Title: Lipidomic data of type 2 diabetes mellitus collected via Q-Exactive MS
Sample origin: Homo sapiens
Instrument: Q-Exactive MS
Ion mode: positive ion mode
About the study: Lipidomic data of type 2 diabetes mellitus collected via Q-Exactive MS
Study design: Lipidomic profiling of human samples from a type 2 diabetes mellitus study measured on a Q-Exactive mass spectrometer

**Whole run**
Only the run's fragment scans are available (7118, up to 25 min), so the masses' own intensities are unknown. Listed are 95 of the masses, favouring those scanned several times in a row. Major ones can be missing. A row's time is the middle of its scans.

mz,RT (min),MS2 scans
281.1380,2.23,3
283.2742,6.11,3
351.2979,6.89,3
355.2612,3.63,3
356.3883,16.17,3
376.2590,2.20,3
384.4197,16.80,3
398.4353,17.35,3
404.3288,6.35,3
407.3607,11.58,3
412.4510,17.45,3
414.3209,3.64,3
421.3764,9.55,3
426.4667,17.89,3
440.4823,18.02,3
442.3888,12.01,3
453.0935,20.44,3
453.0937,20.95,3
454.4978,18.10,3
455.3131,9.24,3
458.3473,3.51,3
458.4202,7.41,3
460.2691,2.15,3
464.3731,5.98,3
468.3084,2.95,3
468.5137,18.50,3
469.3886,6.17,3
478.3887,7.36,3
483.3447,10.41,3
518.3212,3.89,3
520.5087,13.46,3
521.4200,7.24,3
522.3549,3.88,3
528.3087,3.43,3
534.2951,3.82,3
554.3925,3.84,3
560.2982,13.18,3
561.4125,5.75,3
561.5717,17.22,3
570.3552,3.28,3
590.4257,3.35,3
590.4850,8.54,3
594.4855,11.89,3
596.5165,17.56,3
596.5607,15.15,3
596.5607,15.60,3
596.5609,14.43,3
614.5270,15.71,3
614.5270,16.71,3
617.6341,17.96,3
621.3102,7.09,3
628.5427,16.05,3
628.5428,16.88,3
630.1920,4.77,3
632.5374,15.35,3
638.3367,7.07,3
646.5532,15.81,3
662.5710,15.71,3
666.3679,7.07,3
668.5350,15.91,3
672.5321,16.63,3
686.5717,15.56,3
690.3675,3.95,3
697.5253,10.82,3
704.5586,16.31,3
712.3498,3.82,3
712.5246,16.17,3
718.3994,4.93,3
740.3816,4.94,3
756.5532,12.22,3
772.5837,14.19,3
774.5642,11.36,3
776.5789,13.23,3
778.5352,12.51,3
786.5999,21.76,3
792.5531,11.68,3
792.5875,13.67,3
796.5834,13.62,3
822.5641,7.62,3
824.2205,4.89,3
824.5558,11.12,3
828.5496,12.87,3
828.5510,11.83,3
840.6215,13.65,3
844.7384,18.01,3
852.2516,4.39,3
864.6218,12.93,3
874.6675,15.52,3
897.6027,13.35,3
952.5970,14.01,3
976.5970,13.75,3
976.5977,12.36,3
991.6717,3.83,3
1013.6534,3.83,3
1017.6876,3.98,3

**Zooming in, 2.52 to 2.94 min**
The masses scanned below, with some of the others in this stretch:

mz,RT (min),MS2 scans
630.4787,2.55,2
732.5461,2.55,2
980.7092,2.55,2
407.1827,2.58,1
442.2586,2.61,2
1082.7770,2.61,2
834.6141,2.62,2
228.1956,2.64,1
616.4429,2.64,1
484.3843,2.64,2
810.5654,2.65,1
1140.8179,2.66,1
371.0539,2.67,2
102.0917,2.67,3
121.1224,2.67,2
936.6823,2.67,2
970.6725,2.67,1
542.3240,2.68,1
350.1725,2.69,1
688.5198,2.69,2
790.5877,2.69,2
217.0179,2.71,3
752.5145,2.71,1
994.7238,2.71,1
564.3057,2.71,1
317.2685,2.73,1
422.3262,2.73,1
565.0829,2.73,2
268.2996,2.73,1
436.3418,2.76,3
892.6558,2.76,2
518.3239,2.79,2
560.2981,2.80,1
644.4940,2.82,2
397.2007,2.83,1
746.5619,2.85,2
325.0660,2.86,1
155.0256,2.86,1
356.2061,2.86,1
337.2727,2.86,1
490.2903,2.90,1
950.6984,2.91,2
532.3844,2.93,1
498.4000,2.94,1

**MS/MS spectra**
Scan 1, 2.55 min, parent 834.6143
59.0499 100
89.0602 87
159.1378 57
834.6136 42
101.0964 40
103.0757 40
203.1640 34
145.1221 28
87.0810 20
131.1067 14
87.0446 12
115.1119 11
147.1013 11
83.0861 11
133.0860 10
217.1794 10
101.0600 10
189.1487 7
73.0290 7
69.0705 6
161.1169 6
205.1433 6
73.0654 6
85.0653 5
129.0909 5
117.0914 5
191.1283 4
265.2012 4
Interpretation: Likely formula C41H84O15 ([M+NH4]+, ion C41H88NO15+).
Annotated peaks: 59.0499 C3H7O+; 69.0705 C5H9+; 73.0290 C3H5O2+; 73.0654 C4H9O+; 83.0861 C6H11+; 85.0653 C5H9O+; 87.0446 C4H7O2+; 87.0810 C5H11O+; 89.0602 C4H9O2+; 101.0600 C5H9O2+; 101.0964 C6H13O+; 103.0757 C5H11O2+; 115.1119 C7H15O+; 117.0914 C6H13O2+; 129.0909 C7H13O2+; 131.1067 C7H15O2+; 133.0860 C6H13O3+; 145.1221 C8H17O2+; 147.1013 C7H15O3+; 159.1378 C9H19O2+; 161.1169 C8H17O3+; 189.1487 C10H21O3+; 203.1640 C11H23O3+; 205.1433 C10H21O4+; 834.6136 C41H88NO15+ (precursor)

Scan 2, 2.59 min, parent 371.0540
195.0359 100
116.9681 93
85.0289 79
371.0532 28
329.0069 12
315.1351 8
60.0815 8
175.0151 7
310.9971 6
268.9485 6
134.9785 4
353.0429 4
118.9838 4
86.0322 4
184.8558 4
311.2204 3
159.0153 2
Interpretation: Likely metal adduct ion. This scan alone may not settle the call.

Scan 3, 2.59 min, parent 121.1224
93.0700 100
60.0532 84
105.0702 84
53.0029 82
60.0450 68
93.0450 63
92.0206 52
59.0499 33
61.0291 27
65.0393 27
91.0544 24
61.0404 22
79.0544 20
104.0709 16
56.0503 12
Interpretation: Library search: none. No confident formula.

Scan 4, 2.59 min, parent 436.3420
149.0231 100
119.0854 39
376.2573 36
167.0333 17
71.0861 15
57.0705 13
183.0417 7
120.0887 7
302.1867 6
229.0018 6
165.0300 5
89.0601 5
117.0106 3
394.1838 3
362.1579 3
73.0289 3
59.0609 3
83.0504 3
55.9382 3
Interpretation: Likely formula C26H42O4 ([M+NH4]+, ion C26H46NO4+).
Annotated peaks: 57.0705 C4H9+; 71.0861 C5H11+; 119.0854 C9H11+; 149.0231 C8H5O3+; 167.0333 C8H7O4+

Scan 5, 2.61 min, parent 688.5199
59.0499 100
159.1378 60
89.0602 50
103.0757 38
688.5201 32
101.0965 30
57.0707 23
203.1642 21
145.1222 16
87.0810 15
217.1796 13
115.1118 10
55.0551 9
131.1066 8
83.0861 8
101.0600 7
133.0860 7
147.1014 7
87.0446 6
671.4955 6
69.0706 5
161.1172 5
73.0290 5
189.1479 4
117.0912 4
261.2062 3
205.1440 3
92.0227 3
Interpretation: Likely formula C34H70O12 ([M+NH4]+, ion C34H74NO12+). Class: Organooxygen compounds.
Annotated peaks: 55.0551 C4H7+; 57.0707 C4H9+; 59.0499 C3H7O+; 69.0706 C5H9+; 73.0290 C3H5O2+; 83.0861 C6H11+; 87.0446 C4H7O2+; 87.0810 C5H11O+; 89.0602 C4H9O2+; 101.0600 C5H9O2+; 101.0965 C6H13O+; 103.0757 C5H11O2+; 115.1118 C7H15O+; 117.0912 C6H13O2+; 131.1066 C7H15O2+; 133.0860 C6H13O3+; 145.1222 C8H17O2+; 147.1014 C7H15O3+; 159.1378 C9H19O2+; 161.1172 C8H17O3+; 203.1642 C11H23O3+; 217.1796 C12H25O3+; 671.4955 C34H71O12+ (loss of NH3); 688.5201 C34H74NO12+ (precursor)

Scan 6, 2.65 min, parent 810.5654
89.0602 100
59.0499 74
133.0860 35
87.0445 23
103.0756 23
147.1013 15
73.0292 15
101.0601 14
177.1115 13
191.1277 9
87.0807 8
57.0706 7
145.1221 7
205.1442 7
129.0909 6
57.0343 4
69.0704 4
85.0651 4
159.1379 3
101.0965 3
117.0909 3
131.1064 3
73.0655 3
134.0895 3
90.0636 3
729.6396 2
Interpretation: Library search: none. No confident formula. By mass alone: 133.0860 C6H13O3+, 129.0909 C7H13O2+, 103.0756 C5H11O2+, 101.0601 C5H9O2+, 89.0602 C4H9O2+, 87.0807 C5H11O+, 87.0445 C4H7O2+.

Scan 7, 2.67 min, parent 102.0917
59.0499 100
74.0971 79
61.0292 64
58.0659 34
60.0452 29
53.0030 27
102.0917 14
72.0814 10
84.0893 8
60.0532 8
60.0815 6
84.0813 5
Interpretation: Tentative composition C5H12NO+. May be an in-source fragment.
Annotated peaks: 58.0659 C3H8N+ (loss of C2H4O); 59.0499 C3H7O+ (loss of C2H5N); 60.0452 C2H6NO+ (loss of C3H6); 60.0815 C3H10N+ (loss of C2H2O); 72.0814 C4H10N+ (loss of CH2O); 74.0971 C4H12N+ (loss of CO); 84.0813 C5H10N+ (loss of H2O); 102.0917 C5H12NO+ (precursor)

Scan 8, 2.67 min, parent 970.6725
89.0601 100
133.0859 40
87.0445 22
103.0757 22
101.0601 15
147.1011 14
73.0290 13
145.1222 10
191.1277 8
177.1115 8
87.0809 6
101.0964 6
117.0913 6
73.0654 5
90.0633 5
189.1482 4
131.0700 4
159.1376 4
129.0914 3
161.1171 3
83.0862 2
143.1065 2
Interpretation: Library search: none. No confident formula. By mass alone: 145.1222 C8H17O2+, 133.0859 C6H13O3+, 117.0913 C6H13O2+, 103.0757 C5H11O2+, 101.0964 C6H13O+, 101.0601 C5H9O2+, 89.0601 C4H9O2+, 87.0809 C5H11O+, 87.0445 C4H7O2+, 73.0654 C4H9O+, 73.0290 C3H5O2+.

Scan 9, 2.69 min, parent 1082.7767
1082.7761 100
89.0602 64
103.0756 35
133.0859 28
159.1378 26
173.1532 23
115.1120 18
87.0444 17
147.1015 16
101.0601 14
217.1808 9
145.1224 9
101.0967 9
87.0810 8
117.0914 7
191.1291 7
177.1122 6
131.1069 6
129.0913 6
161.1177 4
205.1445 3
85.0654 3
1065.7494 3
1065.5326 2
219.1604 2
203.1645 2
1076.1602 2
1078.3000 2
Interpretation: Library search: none. No confident formula. By mass alone: 161.1177 C8H17O3+, 147.1015 C7H15O3+, 145.1224 C8H17O2+, 133.0859 C6H13O3+, 131.1069 C7H15O2+, 129.0913 C7H13O2+, 117.0914 C6H13O2+, 115.1120 C7H15O+, 103.0756 C5H11O2+, 101.0967 C6H13O+, 101.0601 C5H9O2+, 89.0602 C4H9O2+, 87.0810 C5H11O+, 87.0444 C4H7O2+, 85.0654 C5H9O+.

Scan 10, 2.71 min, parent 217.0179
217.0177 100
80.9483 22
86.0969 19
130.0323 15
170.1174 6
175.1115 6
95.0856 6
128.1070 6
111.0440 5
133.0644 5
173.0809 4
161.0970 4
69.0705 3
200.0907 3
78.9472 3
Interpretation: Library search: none. No confident formula. By mass alone: 111.0440 C6H7O2+.

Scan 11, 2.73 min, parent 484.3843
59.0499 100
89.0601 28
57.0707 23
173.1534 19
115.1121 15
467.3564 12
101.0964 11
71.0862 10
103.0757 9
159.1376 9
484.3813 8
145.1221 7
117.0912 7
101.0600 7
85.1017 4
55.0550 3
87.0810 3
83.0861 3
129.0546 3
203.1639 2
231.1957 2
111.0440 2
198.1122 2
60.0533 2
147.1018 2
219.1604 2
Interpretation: Tentative composition C24H54NO8+. This spectrum alone may not be enough to confirm it.
Ranked candidates for C24H50O8 [M+NH4]+: CCCCCCCCCCOCCOCCOCCOCCOCCOCCOCCO 0.24; other 0.76
Annotated peaks: 57.0707 C4H9+; 59.0499 C3H7O+; 71.0862 C5H11+; 89.0601 C4H9O2+; 101.0600 C5H9O2+; 101.0964 C6H13O+; 103.0757 C5H11O2+; 115.1121 C7H15O+; 117.0912 C6H13O2+; 145.1221 C8H17O2+; 159.1376 C9H19O2+; 173.1534 C10H21O2+; 484.3813 C24H54NO8+ (precursor)

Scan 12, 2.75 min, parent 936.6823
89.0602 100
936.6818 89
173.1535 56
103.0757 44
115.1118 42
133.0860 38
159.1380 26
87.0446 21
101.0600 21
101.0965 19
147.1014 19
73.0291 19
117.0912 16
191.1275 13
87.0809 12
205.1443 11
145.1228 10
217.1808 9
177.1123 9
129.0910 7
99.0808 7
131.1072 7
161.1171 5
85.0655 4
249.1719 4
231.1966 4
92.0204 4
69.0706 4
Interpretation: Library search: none. No confident formula. By mass alone: 159.1380 C9H19O2+, 145.1228 C8H17O2+, 133.0860 C6H13O3+, 131.1072 C7H15O2+, 129.0910 C7H13O2+, 117.0912 C6H13O2+, 115.1118 C7H15O+, 103.0757 C5H11O2+, 101.0965 C6H13O+, 101.0600 C5H9O2+, 99.0808 C6H11O+, 89.0602 C4H9O2+, 87.0809 C5H11O+, 87.0446 C4H7O2+, 73.0291 C3H5O2+.

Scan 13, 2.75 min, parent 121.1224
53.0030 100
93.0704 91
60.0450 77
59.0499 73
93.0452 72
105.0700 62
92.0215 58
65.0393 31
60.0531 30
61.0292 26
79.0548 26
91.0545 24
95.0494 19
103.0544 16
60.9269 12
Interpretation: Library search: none. No confident formula.

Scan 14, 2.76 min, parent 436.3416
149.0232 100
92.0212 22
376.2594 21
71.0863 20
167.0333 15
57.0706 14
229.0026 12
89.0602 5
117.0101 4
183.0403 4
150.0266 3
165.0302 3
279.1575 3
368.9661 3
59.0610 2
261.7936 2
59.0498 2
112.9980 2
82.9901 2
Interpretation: Likely formula C26H42O4 ([M+NH4]+, ion C26H46NO4+). Class: Benzene and substituted derivatives. This scan alone may not settle the call.
Annotated peaks: 57.0706 C4H9+; 71.0863 C5H11+; 149.0232 C8H5O3+; 167.0333 C8H7O4+

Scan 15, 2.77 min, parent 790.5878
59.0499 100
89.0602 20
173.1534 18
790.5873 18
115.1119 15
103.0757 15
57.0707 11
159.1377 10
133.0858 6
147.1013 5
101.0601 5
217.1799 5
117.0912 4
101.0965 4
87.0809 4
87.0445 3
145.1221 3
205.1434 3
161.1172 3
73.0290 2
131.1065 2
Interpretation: Likely formula C39H80O14 ([M+NH4]+, ion C39H84NO14+). Class: Organooxygen compounds.
Annotated peaks: 57.0707 C4H9+; 59.0499 C3H7O+; 87.0809 C5H11O+; 89.0602 C4H9O2+; 101.0601 C5H9O2+; 101.0965 C6H13O+; 103.0757 C5H11O2+; 115.1119 C7H15O+; 117.0912 C6H13O2+; 133.0858 C6H13O3+; 147.1013 C7H15O3+; 159.1377 C9H19O2+; 173.1534 C10H21O2+; 217.1799 C12H25O3+; 790.5873 C39H84NO14+ (precursor)

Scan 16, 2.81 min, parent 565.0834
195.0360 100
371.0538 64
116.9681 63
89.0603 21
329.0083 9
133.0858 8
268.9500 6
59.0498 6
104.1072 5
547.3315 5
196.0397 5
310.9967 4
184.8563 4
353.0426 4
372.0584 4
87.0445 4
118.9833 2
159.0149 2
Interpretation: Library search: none. No confident formula. By mass alone: 133.0858 C6H13O3+, 89.0603 C4H9O2+.

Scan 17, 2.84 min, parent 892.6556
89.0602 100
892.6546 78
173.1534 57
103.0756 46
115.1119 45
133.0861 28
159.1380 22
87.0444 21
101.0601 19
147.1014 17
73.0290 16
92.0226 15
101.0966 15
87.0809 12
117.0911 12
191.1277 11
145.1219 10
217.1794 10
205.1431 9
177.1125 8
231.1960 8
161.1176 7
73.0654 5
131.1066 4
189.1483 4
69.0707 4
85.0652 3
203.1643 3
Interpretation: Tentative composition C44H94NO16+. This spectrum alone may not be enough to confirm it.
Annotated peaks: 73.0290 C3H5O2+; 73.0654 C4H9O+; 87.0444 C4H7O2+; 87.0809 C5H11O+; 89.0602 C4H9O2+; 101.0601 C5H9O2+; 101.0966 C6H13O+; 103.0756 C5H11O2+; 115.1119 C7H15O+; 117.0911 C6H13O2+; 133.0861 C6H13O3+; 145.1219 C8H17O2+; 147.1014 C7H15O3+; 159.1380 C9H19O2+; 161.1176 C8H17O3+; 173.1534 C10H21O2+; 177.1125 C8H17O4+; 191.1277 C9H19O4+; 205.1431 C10H21O4+; 231.1960 C13H27O3+; 892.6546 C44H94NO16+ (precursor)

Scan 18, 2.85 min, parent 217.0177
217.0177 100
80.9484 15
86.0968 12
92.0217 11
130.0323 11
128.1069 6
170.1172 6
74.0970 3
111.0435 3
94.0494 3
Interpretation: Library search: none. No confident formula.

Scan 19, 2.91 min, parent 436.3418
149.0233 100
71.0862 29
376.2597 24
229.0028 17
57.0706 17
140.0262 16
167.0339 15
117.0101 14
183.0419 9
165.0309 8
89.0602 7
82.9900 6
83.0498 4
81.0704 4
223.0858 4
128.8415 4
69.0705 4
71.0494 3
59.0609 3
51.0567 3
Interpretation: Likely formula C26H42O4 ([M+NH4]+, ion C26H46NO4+). Class: Benzene and substituted derivatives.
Annotated peaks: 57.0706 C4H9+; 71.0862 C5H11+; 81.0704 C6H9+; 83.0498 C5H7O+; 149.0233 C8H5O3+; 167.0339 C8H7O4+

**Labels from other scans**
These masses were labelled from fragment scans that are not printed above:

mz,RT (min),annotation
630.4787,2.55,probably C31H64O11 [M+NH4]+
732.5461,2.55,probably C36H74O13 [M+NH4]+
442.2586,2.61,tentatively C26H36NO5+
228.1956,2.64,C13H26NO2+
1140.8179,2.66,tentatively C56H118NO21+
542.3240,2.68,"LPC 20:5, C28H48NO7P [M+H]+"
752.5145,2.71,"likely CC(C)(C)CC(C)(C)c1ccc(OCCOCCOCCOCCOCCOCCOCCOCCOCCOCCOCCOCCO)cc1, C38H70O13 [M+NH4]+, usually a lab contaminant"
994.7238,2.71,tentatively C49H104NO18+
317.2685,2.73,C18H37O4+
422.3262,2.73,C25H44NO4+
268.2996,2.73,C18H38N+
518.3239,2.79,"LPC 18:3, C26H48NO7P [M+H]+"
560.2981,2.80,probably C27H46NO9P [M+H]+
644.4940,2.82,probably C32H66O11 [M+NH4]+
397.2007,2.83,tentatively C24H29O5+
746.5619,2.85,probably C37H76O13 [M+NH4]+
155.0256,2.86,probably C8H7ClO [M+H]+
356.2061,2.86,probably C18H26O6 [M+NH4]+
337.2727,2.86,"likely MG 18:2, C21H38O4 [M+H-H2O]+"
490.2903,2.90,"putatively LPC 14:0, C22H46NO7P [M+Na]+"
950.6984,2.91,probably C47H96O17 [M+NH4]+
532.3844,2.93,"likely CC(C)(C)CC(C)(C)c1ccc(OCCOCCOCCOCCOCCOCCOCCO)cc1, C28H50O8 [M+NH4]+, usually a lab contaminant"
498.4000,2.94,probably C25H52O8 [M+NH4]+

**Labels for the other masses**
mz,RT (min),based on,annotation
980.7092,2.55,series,"likely an ethoxylated polymer, one of a series 44.026 Da apart in neutral mass"
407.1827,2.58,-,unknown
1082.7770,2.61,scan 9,unknown
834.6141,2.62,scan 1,probably C41H84O15 [M+NH4]+
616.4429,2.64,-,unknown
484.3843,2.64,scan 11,tentatively C24H54NO8+
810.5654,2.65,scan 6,unknown
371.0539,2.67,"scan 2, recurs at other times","probably a metal adduct ion (perhaps background, or a peak's tail)"
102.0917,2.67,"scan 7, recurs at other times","tentatively C5H12NO+ (perhaps background, or a peak's tail)"
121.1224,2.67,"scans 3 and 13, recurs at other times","unknown (perhaps background, or a peak's tail)"
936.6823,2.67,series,"likely an ethoxylated polymer, one of a series 44.026 Da apart in neutral mass"
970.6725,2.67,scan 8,unknown
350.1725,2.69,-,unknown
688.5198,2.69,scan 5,probably C34H70O12 [M+NH4]+
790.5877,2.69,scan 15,probably C39H80O14 [M+NH4]+
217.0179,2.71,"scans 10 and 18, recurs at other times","unknown (perhaps background, or a peak's tail)"
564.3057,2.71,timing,probably [M+Na]+ of the molecule that gives 542.3240 (LPC 20:5)
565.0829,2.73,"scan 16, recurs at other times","unknown (perhaps background, or a peak's tail)"
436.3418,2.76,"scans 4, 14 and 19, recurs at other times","probably C26H42O4 [M+NH4]+ (perhaps background, or a peak's tail)"
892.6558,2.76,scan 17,"tentatively C44H94NO16+, in a PEG-type series, so probably a contaminant"
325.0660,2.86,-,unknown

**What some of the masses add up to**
- At 2.68 min, 2 masses probably come from one molecule, LPC 20:5 (C28H48NO7P): 542.3240 [M+H]+ and 564.3057 [M+Na]+.